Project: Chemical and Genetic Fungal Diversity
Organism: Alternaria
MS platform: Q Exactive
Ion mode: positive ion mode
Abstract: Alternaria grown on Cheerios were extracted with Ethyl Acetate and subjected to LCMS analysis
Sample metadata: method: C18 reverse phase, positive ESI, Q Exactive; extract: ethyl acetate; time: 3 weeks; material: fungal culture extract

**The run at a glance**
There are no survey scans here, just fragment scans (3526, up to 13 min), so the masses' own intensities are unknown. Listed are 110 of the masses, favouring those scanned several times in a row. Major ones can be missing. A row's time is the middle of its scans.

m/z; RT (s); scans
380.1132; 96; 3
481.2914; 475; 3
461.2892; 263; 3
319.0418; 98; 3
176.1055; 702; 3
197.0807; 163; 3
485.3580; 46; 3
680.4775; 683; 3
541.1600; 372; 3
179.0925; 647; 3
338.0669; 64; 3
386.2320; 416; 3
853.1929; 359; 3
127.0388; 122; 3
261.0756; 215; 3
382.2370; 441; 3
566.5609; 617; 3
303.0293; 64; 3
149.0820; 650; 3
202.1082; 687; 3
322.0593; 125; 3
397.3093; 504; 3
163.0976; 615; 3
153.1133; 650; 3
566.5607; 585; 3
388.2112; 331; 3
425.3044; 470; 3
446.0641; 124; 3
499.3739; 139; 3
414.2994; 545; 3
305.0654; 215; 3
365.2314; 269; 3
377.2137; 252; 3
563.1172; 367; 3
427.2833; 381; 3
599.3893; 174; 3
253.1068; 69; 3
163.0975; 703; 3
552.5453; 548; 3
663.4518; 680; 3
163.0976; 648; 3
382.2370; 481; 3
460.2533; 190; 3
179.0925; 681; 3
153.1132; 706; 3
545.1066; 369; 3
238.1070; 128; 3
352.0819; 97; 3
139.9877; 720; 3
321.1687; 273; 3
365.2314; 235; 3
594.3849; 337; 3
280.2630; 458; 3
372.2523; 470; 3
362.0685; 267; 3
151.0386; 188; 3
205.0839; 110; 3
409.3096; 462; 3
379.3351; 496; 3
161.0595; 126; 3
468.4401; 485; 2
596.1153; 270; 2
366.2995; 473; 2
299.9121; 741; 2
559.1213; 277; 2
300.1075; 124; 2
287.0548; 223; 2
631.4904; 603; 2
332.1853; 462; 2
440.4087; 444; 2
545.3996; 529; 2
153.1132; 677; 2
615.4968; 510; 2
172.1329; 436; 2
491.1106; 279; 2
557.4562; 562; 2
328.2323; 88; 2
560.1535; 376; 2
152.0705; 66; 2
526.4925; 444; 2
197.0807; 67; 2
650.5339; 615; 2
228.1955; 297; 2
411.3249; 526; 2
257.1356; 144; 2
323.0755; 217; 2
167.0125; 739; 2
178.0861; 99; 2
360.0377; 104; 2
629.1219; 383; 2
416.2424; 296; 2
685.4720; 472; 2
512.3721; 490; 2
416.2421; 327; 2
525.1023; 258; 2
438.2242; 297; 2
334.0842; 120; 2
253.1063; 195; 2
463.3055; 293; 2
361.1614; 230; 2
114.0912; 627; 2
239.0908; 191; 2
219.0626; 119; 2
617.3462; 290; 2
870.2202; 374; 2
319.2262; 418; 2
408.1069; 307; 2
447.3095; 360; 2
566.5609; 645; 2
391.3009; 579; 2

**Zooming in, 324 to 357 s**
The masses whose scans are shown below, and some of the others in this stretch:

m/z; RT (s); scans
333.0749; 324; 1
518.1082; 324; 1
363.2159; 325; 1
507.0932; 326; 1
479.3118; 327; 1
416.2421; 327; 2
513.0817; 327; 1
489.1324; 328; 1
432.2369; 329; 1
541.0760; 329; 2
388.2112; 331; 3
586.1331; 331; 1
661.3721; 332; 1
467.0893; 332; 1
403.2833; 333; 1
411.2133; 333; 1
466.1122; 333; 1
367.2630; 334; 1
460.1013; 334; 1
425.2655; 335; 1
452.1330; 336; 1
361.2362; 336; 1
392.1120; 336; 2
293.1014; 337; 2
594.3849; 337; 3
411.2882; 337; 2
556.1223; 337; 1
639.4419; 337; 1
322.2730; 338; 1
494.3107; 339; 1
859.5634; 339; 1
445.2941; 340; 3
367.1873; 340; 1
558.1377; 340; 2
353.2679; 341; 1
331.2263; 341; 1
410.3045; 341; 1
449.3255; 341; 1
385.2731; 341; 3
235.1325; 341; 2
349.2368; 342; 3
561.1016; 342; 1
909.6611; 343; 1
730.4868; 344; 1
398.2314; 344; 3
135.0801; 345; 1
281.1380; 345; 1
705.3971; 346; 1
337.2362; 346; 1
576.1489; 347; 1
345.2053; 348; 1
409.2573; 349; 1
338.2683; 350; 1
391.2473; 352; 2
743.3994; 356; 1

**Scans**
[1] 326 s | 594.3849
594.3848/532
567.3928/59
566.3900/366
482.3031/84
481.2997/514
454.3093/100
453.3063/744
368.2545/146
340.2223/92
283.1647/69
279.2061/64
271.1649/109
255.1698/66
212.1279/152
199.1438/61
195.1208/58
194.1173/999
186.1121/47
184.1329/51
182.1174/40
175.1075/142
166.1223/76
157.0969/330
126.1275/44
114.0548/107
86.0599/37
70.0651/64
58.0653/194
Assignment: Likely formula C30H51N5O7 ([M+H]+, ion C30H52N5O7+).
Structure candidates for C30H51N5O7 [M+H]+, most likely first: 11% Destruxin B, CCC(C)C1N=C(O)C2CCCN2C(=O)C(CC(C)C)OC(=O)CCN=C(O)C(C)N(C)C(=O)C(C(C)C)N(C)C1=O; 4% Bursaphelocide-B, CCC(C)C1N=C(O)C2CCCN2C(=O)C(C(C)CC)OC(=O)CCN=C(O)C(C)N(C)C(=O)C(C(C)C)N(C)C1=O; 85% something else
Peak formulas, by exact mass: 58.0653 = C3H8N+; 70.0651 = C4H8N+; 114.0548 = C5H8NO2+; 126.1275 = C8H16N+; 157.0969 = C7H13N2O2+; 166.1223 = C10H16NO+; 175.1075 = C7H15N2O3+; 184.1329 = C10H18NO2+; 186.1121 = C9H16NO3+; 194.1173 = C11H16NO2+; 199.1438 = C10H19N2O2+; 212.1279 = C11H18NO3+; 255.1698 = C13H23N2O3+; 271.1649 = C13H23N2O4+; 279.2061 = C16H27N2O2+; 283.1647 = C14H23N2O4+; 340.2223 = C17H30N3O4+; 368.2545 = C19H34N3O4+; 453.3063 = C23H41N4O5+; 566.3900 = C29H52N5O6+ (loss of CO); 594.3848 = C30H52N5O7+ (precursor)

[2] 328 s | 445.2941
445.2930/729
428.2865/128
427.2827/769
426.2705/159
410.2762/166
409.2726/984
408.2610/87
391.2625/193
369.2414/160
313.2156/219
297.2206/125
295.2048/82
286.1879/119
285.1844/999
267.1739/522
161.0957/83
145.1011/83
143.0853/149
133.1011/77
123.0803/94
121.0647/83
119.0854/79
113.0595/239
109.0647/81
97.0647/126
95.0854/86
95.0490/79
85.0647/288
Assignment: The ion is C27H41O5+.
Peak formulas, by exact mass: 85.0647 = C5H9O+; 95.0490 = C6H7O+; 95.0854 = C7H11+; 97.0647 = C6H9O+; 109.0647 = C7H9O+; 113.0595 = C6H9O2+; 119.0854 = C9H11+; 121.0647 = C8H9O+; 123.0803 = C8H11O+; 133.1011 = C10H13+; 143.0853 = C11H11+; 145.1011 = C11H13+; 161.0957 = C11H13O+; 267.1739 = C19H23O+; 285.1844 = C19H25O2+; 295.2048 = C21H27O+; 297.2206 = C21H29O+; 313.2156 = C21H29O2+; 369.2414 = C24H33O3+ (loss of C3H8O2); 391.2625 = C27H35O2+ (loss of 3 H2O); 409.2726 = C27H37O3+ (loss of 2 H2O); 427.2827 = C27H39O4+ (loss of H2O); 445.2930 = C27H41O5+ (precursor)

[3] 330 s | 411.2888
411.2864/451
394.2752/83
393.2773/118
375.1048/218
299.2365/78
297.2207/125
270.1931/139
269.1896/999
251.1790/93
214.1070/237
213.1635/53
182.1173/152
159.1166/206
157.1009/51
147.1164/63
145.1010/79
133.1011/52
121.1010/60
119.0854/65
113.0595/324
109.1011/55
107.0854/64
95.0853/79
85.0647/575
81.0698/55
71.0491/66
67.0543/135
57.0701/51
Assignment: The ion is C27H39O3+.
Peak formulas, by exact mass: 57.0701 = C4H9+; 67.0543 = C5H7+; 71.0491 = C4H7O+; 81.0698 = C6H9+; 85.0647 = C5H9O+; 95.0853 = C7H11+; 107.0854 = C8H11+; 109.1011 = C8H13+; 113.0595 = C6H9O2+; 119.0854 = C9H11+; 121.1010 = C9H13+; 133.1011 = C10H13+; 145.1010 = C11H13+; 147.1164 = C11H15+; 157.1009 = C12H13+; 159.1166 = C12H15+; 213.1635 = C16H21+; 251.1790 = C19H23+; 269.1896 = C19H25O+; 297.2207 = C21H29O+; 299.2365 = C21H31O+; 393.2773 = C27H37O2+ (loss of H2O); 411.2864 = C27H39O3+ (precursor)

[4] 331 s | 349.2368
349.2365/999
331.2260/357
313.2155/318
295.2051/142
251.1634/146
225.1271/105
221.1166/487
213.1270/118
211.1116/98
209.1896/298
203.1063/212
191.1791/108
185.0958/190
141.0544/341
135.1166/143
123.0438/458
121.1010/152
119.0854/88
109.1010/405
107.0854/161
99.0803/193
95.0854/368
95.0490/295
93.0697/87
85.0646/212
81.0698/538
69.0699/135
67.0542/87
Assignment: The ion is C21H33O4+. Likely class: Prenol lipids.
Peak formulas, by exact mass: 67.0542 = C5H7+; 69.0699 = C5H9+; 81.0698 = C6H9+; 85.0646 = C5H9O+; 93.0697 = C7H9+; 95.0490 = C6H7O+; 95.0854 = C7H11+; 99.0803 = C6H11O+; 107.0854 = C8H11+; 109.1010 = C8H13+; 119.0854 = C9H11+; 121.1010 = C9H13+; 123.0438 = C7H7O2+; 135.1166 = C10H15+; 141.0544 = C7H9O3+; 185.0958 = C13H13O+; 191.1791 = C14H23+; 203.1063 = C13H15O2+; 209.1896 = C14H25O+; 221.1166 = C13H17O3+; 251.1634 = C15H23O3+ (loss of C6H10O); 295.2051 = C21H27O+ (loss of 3 H2O); 313.2155 = C21H29O2+ (loss of 2 H2O); 331.2260 = C21H31O3+ (loss of H2O); 349.2365 = C21H33O4+ (precursor)

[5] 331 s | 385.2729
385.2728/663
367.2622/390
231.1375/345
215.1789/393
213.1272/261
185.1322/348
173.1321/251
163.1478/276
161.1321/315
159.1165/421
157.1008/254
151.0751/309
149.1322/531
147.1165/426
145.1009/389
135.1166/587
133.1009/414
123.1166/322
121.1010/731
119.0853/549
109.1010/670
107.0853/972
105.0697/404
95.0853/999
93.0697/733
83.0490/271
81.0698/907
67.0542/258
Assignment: The ion is C25H37O3+. Likely class: Prenol lipids.
Peak formulas, by exact mass: 67.0542 = C5H7+; 81.0698 = C6H9+; 83.0490 = C5H7O+; 93.0697 = C7H9+; 95.0853 = C7H11+; 105.0697 = C8H9+; 107.0853 = C8H11+; 109.1010 = C8H13+; 119.0853 = C9H11+; 121.1010 = C9H13+; 123.1166 = C9H15+; 133.1009 = C10H13+; 135.1166 = C10H15+; 145.1009 = C11H13+; 147.1165 = C11H15+; 149.1322 = C11H17+; 151.0751 = C9H11O2+; 157.1008 = C12H13+; 159.1165 = C12H15+; 161.1321 = C12H17+; 163.1478 = C12H19+; 173.1321 = C13H17+; 185.1322 = C14H17+; 213.1272 = C15H17O+; 215.1789 = C16H23+; 231.1375 = C15H19O2+; 367.2622 = C25H35O2+ (loss of H2O); 385.2728 = C25H37O3+ (precursor)

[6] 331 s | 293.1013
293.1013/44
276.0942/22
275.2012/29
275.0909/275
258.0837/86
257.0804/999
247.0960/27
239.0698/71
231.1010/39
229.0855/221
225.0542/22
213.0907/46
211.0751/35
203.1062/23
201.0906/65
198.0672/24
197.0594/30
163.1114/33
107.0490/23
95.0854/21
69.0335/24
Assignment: C15H16O6, seen as [M+H]+. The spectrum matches Altenuene, COc1cc(O)c2c(c1)C1=CC(O)C(O)CC1(C)OC2=O (MSI level 2). Belongs to Benzopyrans.
Peak formulas, by exact mass: 197.0594 = C13H9O2+; 201.0906 = C13H13O2+ (loss of C2H4O4); 203.1062 = C13H15O2+ (loss of C2H2O4); 211.0751 = C14H11O2+; 213.0907 = C14H13O2+ (loss of CH4O4); 225.0542 = C14H9O3+; 229.0855 = C14H13O3+ (loss of CH2O2 + H2O); 231.1010 = C14H15O3+ (loss of CH2O3); 239.0698 = C15H11O3+ (loss of 3 H2O); 247.0960 = C14H15O4+ (loss of CH2O2); 257.0804 = C15H13O4+ (loss of 2 H2O); 275.0909 = C15H15O5+ (loss of H2O); 293.1013 = C15H17O6+ (precursor)

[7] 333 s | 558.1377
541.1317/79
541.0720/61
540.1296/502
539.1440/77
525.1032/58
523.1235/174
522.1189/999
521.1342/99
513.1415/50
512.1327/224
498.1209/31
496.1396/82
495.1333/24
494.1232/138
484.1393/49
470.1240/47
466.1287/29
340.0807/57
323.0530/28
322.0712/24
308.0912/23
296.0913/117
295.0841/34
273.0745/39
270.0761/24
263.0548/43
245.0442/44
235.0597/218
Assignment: Likely formula C30H23NO10 ([M+H]+, ion C30H24NO10+).
Peak formulas, by exact mass: 235.0597 = C12H11O5+; 245.0442 = C13H9O5+; 263.0548 = C13H11O6+; 296.0913 = C17H14NO4+; 340.0807 = C18H14NO6+; 470.1240 = C27H20NO7+ (loss of C3H4O3); 484.1393 = C28H22NO7+ (loss of C2H2O3); 494.1232 = C29H20NO7+ (loss of CH2O2 + H2O); 496.1396 = C29H22NO7+ (loss of CH2O3); 512.1327 = C29H22NO8+ (loss of CH2O2); 522.1189 = C30H20NO8+ (loss of 2 H2O); 540.1296 = C30H22NO9+ (loss of H2O)

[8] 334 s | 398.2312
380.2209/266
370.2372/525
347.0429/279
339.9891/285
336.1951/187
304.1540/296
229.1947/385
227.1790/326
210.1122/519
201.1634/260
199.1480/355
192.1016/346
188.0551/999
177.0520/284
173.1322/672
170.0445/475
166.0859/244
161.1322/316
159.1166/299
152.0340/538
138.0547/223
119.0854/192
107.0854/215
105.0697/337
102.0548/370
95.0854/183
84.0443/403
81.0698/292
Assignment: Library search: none. No formula scored well. Precursor loses H2O to 380.2209, CO to 370.2372. By mass alone: 173.1322 C13H17+, 170.0445 C7H8NO4+, 161.1322 C12H17+, 159.1166 C12H15+, 138.0547 C7H8NO2+, 119.0854 C9H11+, 107.0854 C8H11+, 105.0697 C8H9+, 102.0548 C4H8NO2+, 95.0854 C7H11+, 84.0443 C4H6NO+, 81.0698 C6H9+. Commonly read as 84.0443 (glutamate or glutamine fragment), though other structures fit.

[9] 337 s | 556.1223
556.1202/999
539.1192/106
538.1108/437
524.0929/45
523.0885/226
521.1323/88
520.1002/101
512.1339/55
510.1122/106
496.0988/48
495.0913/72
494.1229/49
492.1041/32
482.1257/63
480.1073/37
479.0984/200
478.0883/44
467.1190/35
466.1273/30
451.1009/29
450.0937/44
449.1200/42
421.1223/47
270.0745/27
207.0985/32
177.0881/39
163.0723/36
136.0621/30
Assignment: Tentative composition C30H22NO10+.
Peak formulas, by exact mass: 450.0937 = C24H18O9+•; 451.1009 = C24H19O9+; 466.1273 = C28H20NO6+ (loss of C2H2O4); 478.0883 = C25H18O10+•; 479.0984 = C28H17NO7+•; 480.1073 = C28H18NO7+ (loss of C2H4O3); 494.1229 = C29H20NO7+ (loss of CH2O3); 512.1339 = C29H22NO8+ (loss of CO2); 523.0885 = C29H17NO9+•; 538.1108 = C30H20NO9+ (loss of H2O); 539.1192 = C30H21NO9+•; 556.1202 = C30H22NO10+ (precursor)

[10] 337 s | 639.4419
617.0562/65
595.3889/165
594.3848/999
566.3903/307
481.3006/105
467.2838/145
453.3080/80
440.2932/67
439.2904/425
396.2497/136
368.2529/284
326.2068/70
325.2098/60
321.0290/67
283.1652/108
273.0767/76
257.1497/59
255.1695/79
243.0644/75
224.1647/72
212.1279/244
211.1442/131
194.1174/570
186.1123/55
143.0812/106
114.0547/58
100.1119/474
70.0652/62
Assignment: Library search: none. No formula scored well. Precursor loses C2H7N to 594.3848. By mass alone: 143.0812 C6H11N2O2+, 114.0547 C5H8NO2+, 100.1119 C6H14N+, 70.0652 C4H8N+.

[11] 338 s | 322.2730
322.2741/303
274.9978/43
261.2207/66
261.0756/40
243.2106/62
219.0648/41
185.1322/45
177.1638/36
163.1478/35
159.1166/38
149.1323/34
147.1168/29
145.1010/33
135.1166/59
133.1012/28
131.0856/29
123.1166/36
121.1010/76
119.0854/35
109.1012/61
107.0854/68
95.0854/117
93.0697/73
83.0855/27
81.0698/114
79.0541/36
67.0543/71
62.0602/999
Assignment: A weak lead: NAE 18:3, C20H35NO2, [M+H]+.
Peak formulas, by exact mass: 62.0602 = C2H8NO+; 67.0543 = C5H7+; 81.0698 = C6H9+; 93.0697 = C7H9+; 95.0854 = C7H11+; 107.0854 = C8H11+; 109.1012 = C8H13+; 121.1010 = C9H13+; 135.1166 = C10H15+; 243.2106 = C18H27+; 261.2207 = C18H29O+ (loss of C2H7NO); 322.2741 = C20H36NO2+ (precursor)

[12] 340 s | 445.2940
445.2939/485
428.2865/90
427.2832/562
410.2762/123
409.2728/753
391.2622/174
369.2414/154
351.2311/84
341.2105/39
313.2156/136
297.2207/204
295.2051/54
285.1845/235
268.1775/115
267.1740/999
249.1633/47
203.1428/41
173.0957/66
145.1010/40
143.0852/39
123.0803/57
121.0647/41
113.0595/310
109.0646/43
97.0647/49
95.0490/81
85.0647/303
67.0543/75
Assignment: The ion is C27H41O5+.
Peak formulas, by exact mass: 67.0543 = C5H7+; 85.0647 = C5H9O+; 95.0490 = C6H7O+; 97.0647 = C6H9O+; 109.0646 = C7H9O+; 113.0595 = C6H9O2+; 121.0647 = C8H9O+; 123.0803 = C8H11O+; 173.0957 = C12H13O+; 203.1428 = C14H19O+; 267.1740 = C19H23O+; 285.1845 = C19H25O2+; 295.2051 = C21H27O+; 297.2207 = C21H29O+; 313.2156 = C21H29O2+; 351.2311 = C24H31O2+; 369.2414 = C24H33O3+ (loss of C3H8O2); 391.2622 = C27H35O2+ (loss of 3 H2O); 409.2728 = C27H37O3+ (loss of 2 H2O); 427.2832 = C27H39O4+ (loss of H2O); 445.2939 = C27H41O5+ (precursor)

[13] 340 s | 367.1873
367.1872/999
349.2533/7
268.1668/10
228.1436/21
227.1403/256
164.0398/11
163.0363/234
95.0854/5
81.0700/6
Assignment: Likely formula C21H28O4 ([M+Na]+, ion C21H28NaO4+).
Structure candidates for C21H28O4 [M+Na]+, most likely first: 16% CC1CC(=O)C2=C(O1)OC1(C)CCC3C(C)(C)C=CC(=O)C3(C)C1C2; 9% CC1CC2=C(CC3C(C)(CCC4C(C)(C)C=CC(=O)C43C)O2)C(=O)O1; 5% CC(C=O)=CCCC(C)C1=CCC2(C)OC3=C(CC12)C(=O)CCC3O; 70% something else
Peak formulas, by exact mass: 163.0363 = C7H8NaO3+; 227.1403 = C14H20NaO+; 367.1872 = C21H28NaO4+ (precursor)

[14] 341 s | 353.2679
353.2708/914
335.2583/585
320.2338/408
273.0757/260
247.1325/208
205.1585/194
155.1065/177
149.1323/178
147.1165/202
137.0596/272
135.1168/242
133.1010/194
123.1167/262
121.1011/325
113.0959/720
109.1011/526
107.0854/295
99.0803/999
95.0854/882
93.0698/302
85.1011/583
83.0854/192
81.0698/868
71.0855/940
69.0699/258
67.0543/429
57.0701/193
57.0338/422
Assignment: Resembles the [M+H-H2O]+ spectrum of FA 18:1;O2 (m/z 297.2424); the precursor differs by +C3H4O. Ion formula C21H37O4+. Treat the relationship as a lead only.
Peak formulas, by exact mass: 57.0701 = C4H9+; 67.0543 = C5H7+; 69.0699 = C5H9+; 71.0855 = C5H11+; 81.0698 = C6H9+; 83.0854 = C6H11+; 85.1011 = C6H13+; 93.0698 = C7H9+; 95.0854 = C7H11+; 99.0803 = C6H11O+; 107.0854 = C8H11+; 109.1011 = C8H13+; 113.0959 = C7H13O+; 121.1011 = C9H13+; 123.1167 = C9H15+; 133.1010 = C10H13+; 135.1168 = C10H15+; 147.1165 = C11H15+; 149.1323 = C11H17+; 155.1065 = C9H15O2+; 205.1585 = C14H21O+; 335.2583 = C21H35O3+ (loss of H2O); 353.2708 = C21H37O4+ (precursor)

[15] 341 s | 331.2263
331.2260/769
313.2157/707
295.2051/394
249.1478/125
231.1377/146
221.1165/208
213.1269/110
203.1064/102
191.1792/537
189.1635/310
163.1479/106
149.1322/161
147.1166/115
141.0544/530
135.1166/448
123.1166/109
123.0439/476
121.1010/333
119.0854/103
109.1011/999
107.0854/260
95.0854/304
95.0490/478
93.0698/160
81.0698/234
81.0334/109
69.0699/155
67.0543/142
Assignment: The ion is C21H31O3+. Likely class: Prenol lipids.
Peak formulas, by exact mass: 67.0543 = C5H7+; 69.0699 = C5H9+; 81.0334 = C5H5O+; 81.0698 = C6H9+; 93.0698 = C7H9+; 95.0490 = C6H7O+; 95.0854 = C7H11+; 107.0854 = C8H11+; 109.1011 = C8H13+; 119.0854 = C9H11+; 121.1010 = C9H13+; 123.0439 = C7H7O2+; 123.1166 = C9H15+; 135.1166 = C10H15+; 141.0544 = C7H9O3+; 147.1166 = C11H15+; 149.1322 = C11H17+; 163.1479 = C12H19+; 189.1635 = C14H21+; 191.1792 = C14H23+; 203.1064 = C13H15O2+; 213.1269 = C15H17O+; 221.1165 = C13H17O3+; 231.1377 = C15H19O2+; 249.1478 = C15H21O3+ (loss of C6H10); 295.2051 = C21H27O+ (loss of 2 H2O); 313.2157 = C21H29O2+ (loss of H2O); 331.2260 = C21H31O3+ (precursor)

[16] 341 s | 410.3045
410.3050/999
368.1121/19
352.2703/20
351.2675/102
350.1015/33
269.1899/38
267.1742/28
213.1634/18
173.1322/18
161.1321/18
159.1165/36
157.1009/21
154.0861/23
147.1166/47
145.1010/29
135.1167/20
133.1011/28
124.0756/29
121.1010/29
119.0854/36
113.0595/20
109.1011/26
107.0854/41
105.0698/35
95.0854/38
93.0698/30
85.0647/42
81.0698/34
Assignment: The ion is C27H40NO2+.
Peak formulas, by exact mass: 81.0698 = C6H9+; 85.0647 = C5H9O+; 93.0698 = C7H9+; 95.0854 = C7H11+; 105.0698 = C8H9+; 107.0854 = C8H11+; 109.1011 = C8H13+; 113.0595 = C6H9O2+; 119.0854 = C9H11+; 121.1010 = C9H13+; 124.0756 = C7H10NO+; 133.1011 = C10H13+; 135.1167 = C10H15+; 145.1010 = C11H13+; 147.1166 = C11H15+; 154.0861 = C8H12NO2+; 157.1009 = C12H13+; 159.1165 = C12H15+; 161.1321 = C12H17+; 173.1322 = C13H17+; 213.1634 = C16H21+; 267.1742 = C19H23O+; 269.1899 = C19H25O+; 351.2675 = C25H35O+ (loss of C2H5NO); 410.3050 = C27H40NO2+ (precursor)

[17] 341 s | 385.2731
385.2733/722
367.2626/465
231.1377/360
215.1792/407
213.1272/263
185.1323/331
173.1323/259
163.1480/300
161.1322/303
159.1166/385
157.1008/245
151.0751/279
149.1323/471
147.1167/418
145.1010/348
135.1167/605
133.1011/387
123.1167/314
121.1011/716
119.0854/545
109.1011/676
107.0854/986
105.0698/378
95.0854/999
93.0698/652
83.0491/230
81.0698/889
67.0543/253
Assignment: The ion is C25H37O3+.
Peak formulas, by exact mass: 67.0543 = C5H7+; 81.0698 = C6H9+; 83.0491 = C5H7O+; 93.0698 = C7H9+; 95.0854 = C7H11+; 105.0698 = C8H9+; 107.0854 = C8H11+; 109.1011 = C8H13+; 119.0854 = C9H11+; 121.1011 = C9H13+; 123.1167 = C9H15+; 133.1011 = C10H13+; 135.1167 = C10H15+; 145.1010 = C11H13+; 147.1167 = C11H15+; 149.1323 = C11H17+; 151.0751 = C9H11O2+; 157.1008 = C12H13+; 159.1166 = C12H15+; 161.1322 = C12H17+; 163.1480 = C12H19+; 173.1323 = C13H17+; 185.1323 = C14H17+; 213.1272 = C15H17O+; 215.1792 = C16H23+; 231.1377 = C15H19O2+; 367.2626 = C25H35O2+ (loss of H2O); 385.2733 = C25H37O3+ (precursor)

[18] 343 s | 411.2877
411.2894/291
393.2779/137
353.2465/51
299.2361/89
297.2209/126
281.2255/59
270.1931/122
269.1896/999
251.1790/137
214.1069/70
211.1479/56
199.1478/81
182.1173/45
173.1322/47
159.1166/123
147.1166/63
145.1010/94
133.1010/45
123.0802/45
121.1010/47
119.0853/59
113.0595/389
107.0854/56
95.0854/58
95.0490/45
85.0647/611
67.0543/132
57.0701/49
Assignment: Tentative composition C27H39O3+. This ion alone may not settle the call.
Peak formulas, by exact mass: 57.0701 = C4H9+; 67.0543 = C5H7+; 85.0647 = C5H9O+; 95.0490 = C6H7O+; 95.0854 = C7H11+; 107.0854 = C8H11+; 113.0595 = C6H9O2+; 119.0853 = C9H11+; 121.1010 = C9H13+; 123.0802 = C8H11O+; 133.1010 = C10H13+; 145.1010 = C11H13+; 147.1166 = C11H15+; 159.1166 = C12H15+; 173.1322 = C13H17+; 199.1478 = C15H19+; 211.1479 = C16H19+; 251.1790 = C19H23+; 269.1896 = C19H25O+; 281.2255 = C21H29+; 297.2209 = C21H29O+; 299.2361 = C21H31O+; 353.2465 = C24H33O2+ (loss of C3H6O); 393.2779 = C27H37O2+ (loss of H2O); 411.2894 = C27H39O3+ (precursor)

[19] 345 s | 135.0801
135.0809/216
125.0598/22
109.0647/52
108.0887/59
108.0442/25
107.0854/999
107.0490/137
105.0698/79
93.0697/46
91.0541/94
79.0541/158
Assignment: The ion is C9H11O+. Likely class: Benzene and substituted derivatives.
Peak formulas, by exact mass: 79.0541 = C6H7+ (loss of C3H4O); 91.0541 = C7H7+ (loss of C2H4O); 93.0697 = C7H9+ (loss of C2H2O); 105.0698 = C8H9+ (loss of CH2O); 107.0490 = C7H7O+ (loss of C2H4); 107.0854 = C8H11+ (loss of CO); 109.0647 = C7H9O+ (loss of C2H2); 135.0809 = C9H11O+ (precursor)

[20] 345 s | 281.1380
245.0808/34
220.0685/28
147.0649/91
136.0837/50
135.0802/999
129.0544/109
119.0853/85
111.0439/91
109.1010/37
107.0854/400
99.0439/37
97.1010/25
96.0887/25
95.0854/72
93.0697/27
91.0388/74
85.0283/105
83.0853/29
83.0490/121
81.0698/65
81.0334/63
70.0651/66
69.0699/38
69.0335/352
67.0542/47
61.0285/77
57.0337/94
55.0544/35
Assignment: The ion is C15H21O5+.
Structure candidates for C15H22O6 [M+H-H2O]+, most likely first: 27% Cc1ccc(C2OC(CO)C(O)C(C(O)CO)O2)cc1C; 9% Cc1ccc(C2OCC(O)C(C(O)C(O)CO)O2)cc1C; 7% Cc1ccc(C2OCC(O)C(C(O)C(O)CO)O2)c(C)c1; 57% something else
Peak formulas, by exact mass: 57.0337 = C3H5O+; 61.0285 = C2H5O2+; 67.0542 = C5H7+; 69.0335 = C4H5O+; 81.0334 = C5H5O+; 81.0698 = C6H9+; 83.0490 = C5H7O+; 85.0283 = C4H5O2+; 91.0388 = C3H7O3+; 95.0854 = C7H11+; 107.0854 = C8H11+; 111.0439 = C6H7O2+; 119.0853 = C9H11+; 129.0544 = C6H9O3+; 135.0802 = C9H11O+; 147.0649 = C6H11O4+

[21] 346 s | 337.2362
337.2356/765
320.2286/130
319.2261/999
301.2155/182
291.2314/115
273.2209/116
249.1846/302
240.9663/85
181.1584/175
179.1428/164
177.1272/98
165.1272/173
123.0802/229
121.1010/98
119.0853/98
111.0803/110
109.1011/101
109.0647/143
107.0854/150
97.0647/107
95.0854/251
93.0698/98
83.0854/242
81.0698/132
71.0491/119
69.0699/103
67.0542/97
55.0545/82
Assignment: Likely formula C20H32O4 ([M+H]+, ion C20H33O4+).
Structure candidates for C20H32O4 [M+H]+, most likely first: 7% Bicyclo Prostaglandin E1, CCCCC1C(=O)CCC2C(CCCCCCC(=O)O)C(=O)CC12; 4% CCCCCc1oc(C2OC2CCCCCCC(=O)O)c(C)c1C (in silico); 89% something else
Peak formulas, by exact mass: 55.0545 = C4H7+; 67.0542 = C5H7+; 69.0699 = C5H9+; 71.0491 = C4H7O+; 81.0698 = C6H9+; 83.0854 = C6H11+; 93.0698 = C7H9+; 95.0854 = C7H11+; 97.0647 = C6H9O+; 107.0854 = C8H11+; 109.0647 = C7H9O+; 109.1011 = C8H13+; 111.0803 = C7H11O+; 119.0853 = C9H11+; 121.1010 = C9H13+; 123.0802 = C8H11O+; 165.1272 = C11H17O+; 177.1272 = C12H17O+; 179.1428 = C12H19O+; 181.1584 = C12H21O+; 249.1846 = C16H25O2+ (loss of C4H8O2); 273.2209 = C19H29O+ (loss of CH2O2 + H2O); 291.2314 = C19H31O2+ (loss of CH2O2); 301.2155 = C20H29O2+ (loss of 2 H2O); 319.2261 = C20H31O3+ (loss of H2O); 337.2356 = C20H33O4+ (precursor)

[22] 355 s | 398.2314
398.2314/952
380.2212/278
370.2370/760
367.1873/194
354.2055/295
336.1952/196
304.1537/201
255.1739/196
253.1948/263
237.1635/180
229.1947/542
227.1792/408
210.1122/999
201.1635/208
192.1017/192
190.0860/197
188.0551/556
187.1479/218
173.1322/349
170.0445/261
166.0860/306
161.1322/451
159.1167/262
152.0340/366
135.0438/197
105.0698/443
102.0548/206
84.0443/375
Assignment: Likely formula C24H31NO4 ([M+H]+, ion C24H32NO4+).
Structure candidates for C24H31NO4 [M+H]+, most likely first: 10% Altercrasin E, CC=CC1C=C2C=CC3CC(C)CCC3C2(C)C(=O)C12C(=O)NC(C(C)O)C2=O; 10% CC=CC=CC1C=CC2CC(C)C=CC2C1(C)C(O)=C1C(=O)NC(C(C)O)C1=O (in silico); 80% something else
Peak formulas, by exact mass: 84.0443 = C4H6NO+; 102.0548 = C4H8NO2+; 105.0698 = C8H9+; 135.0438 = C8H7O2+; 152.0340 = C7H6NO3+; 159.1167 = C12H15+; 161.1322 = C12H17+; 166.0860 = C9H12NO2+; 170.0445 = C7H8NO4+; 173.1322 = C13H17+; 187.1479 = C14H19+; 190.0860 = C11H12NO2+; 192.1017 = C11H14NO2+; 201.1635 = C15H21+; 210.1122 = C11H16NO3+; 227.1792 = C17H23+; 229.1947 = C17H25+; 237.1635 = C18H21+; 253.1948 = C19H25+; 255.1739 = C18H23O+; 304.1537 = C17H22NO4+ (loss of C7H10); 336.1952 = C22H26NO2+ (loss of C2H6O2); 354.2055 = C22H28NO3+ (loss of C2H4O); 370.2370 = C23H32NO3+ (loss of CO); 380.2212 = C24H30NO3+ (loss of H2O); 398.2314 = C24H32NO4+ (precursor)

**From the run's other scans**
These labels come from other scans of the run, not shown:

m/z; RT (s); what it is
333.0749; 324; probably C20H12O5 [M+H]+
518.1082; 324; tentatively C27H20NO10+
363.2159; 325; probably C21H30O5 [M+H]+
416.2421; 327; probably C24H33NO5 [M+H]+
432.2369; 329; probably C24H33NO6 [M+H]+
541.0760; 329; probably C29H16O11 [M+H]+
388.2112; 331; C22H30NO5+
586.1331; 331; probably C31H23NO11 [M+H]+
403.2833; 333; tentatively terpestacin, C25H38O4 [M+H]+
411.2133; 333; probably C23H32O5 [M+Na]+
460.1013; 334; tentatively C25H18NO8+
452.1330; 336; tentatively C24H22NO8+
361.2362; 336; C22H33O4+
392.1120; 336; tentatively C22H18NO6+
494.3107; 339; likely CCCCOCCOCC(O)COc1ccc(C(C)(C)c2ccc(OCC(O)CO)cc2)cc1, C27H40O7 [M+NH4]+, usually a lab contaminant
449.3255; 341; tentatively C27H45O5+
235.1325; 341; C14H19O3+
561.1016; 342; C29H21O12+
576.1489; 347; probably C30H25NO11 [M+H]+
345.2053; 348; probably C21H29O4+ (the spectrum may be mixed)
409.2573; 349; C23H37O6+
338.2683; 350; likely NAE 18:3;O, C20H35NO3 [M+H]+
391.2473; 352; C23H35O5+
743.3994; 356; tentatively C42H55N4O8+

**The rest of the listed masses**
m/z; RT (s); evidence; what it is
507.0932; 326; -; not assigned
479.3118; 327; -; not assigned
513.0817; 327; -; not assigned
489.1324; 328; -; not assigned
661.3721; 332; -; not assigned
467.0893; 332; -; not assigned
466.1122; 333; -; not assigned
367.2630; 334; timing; probably [M+H-2H2O]+ of the molecule that gives 403.2833 (tentatively terpestacin)
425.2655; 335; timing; probably [M+Na]+ of the molecule that gives 403.2833 (tentatively terpestacin)
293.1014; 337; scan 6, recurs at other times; putatively Altenuene, C15H16O6 [M+H]+ (perhaps background, or a peak's tail)
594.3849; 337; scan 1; probably C30H51N5O7 [M+H]+
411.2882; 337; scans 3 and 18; C27H39O3+
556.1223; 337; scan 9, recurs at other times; tentatively C30H22NO10+ (perhaps background, or a peak's tail)
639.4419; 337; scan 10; not assigned
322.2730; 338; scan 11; tentatively NAE 18:3, C20H35NO2 [M+H]+
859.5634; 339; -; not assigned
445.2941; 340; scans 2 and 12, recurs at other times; C27H41O5+ (perhaps background, or a peak's tail)
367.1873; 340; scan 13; probably C21H28O4 [M+Na]+
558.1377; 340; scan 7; probably C30H23NO10 [M+H]+
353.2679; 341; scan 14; C21H37O4+
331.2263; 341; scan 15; C21H31O3+
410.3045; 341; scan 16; C27H40NO2+
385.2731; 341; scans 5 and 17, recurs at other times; C25H37O3+ (perhaps background, or a peak's tail)
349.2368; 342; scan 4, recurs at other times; C21H33O4+ (perhaps background, or a peak's tail)
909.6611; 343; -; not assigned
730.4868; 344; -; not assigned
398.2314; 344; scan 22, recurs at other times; probably C24H31NO4 [M+H]+ (perhaps background, or a peak's tail)
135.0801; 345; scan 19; C9H11O+
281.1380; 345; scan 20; C15H21O5+
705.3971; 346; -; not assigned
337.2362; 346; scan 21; probably C20H32O4 [M+H]+

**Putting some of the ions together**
- At 333 s, 3 masses probably come from one molecule, tentatively terpestacin (C25H38O4): 403.2833 [M+H]+, 425.2655 [M+Na]+ and 367.2630 [M+H-2H2O]+.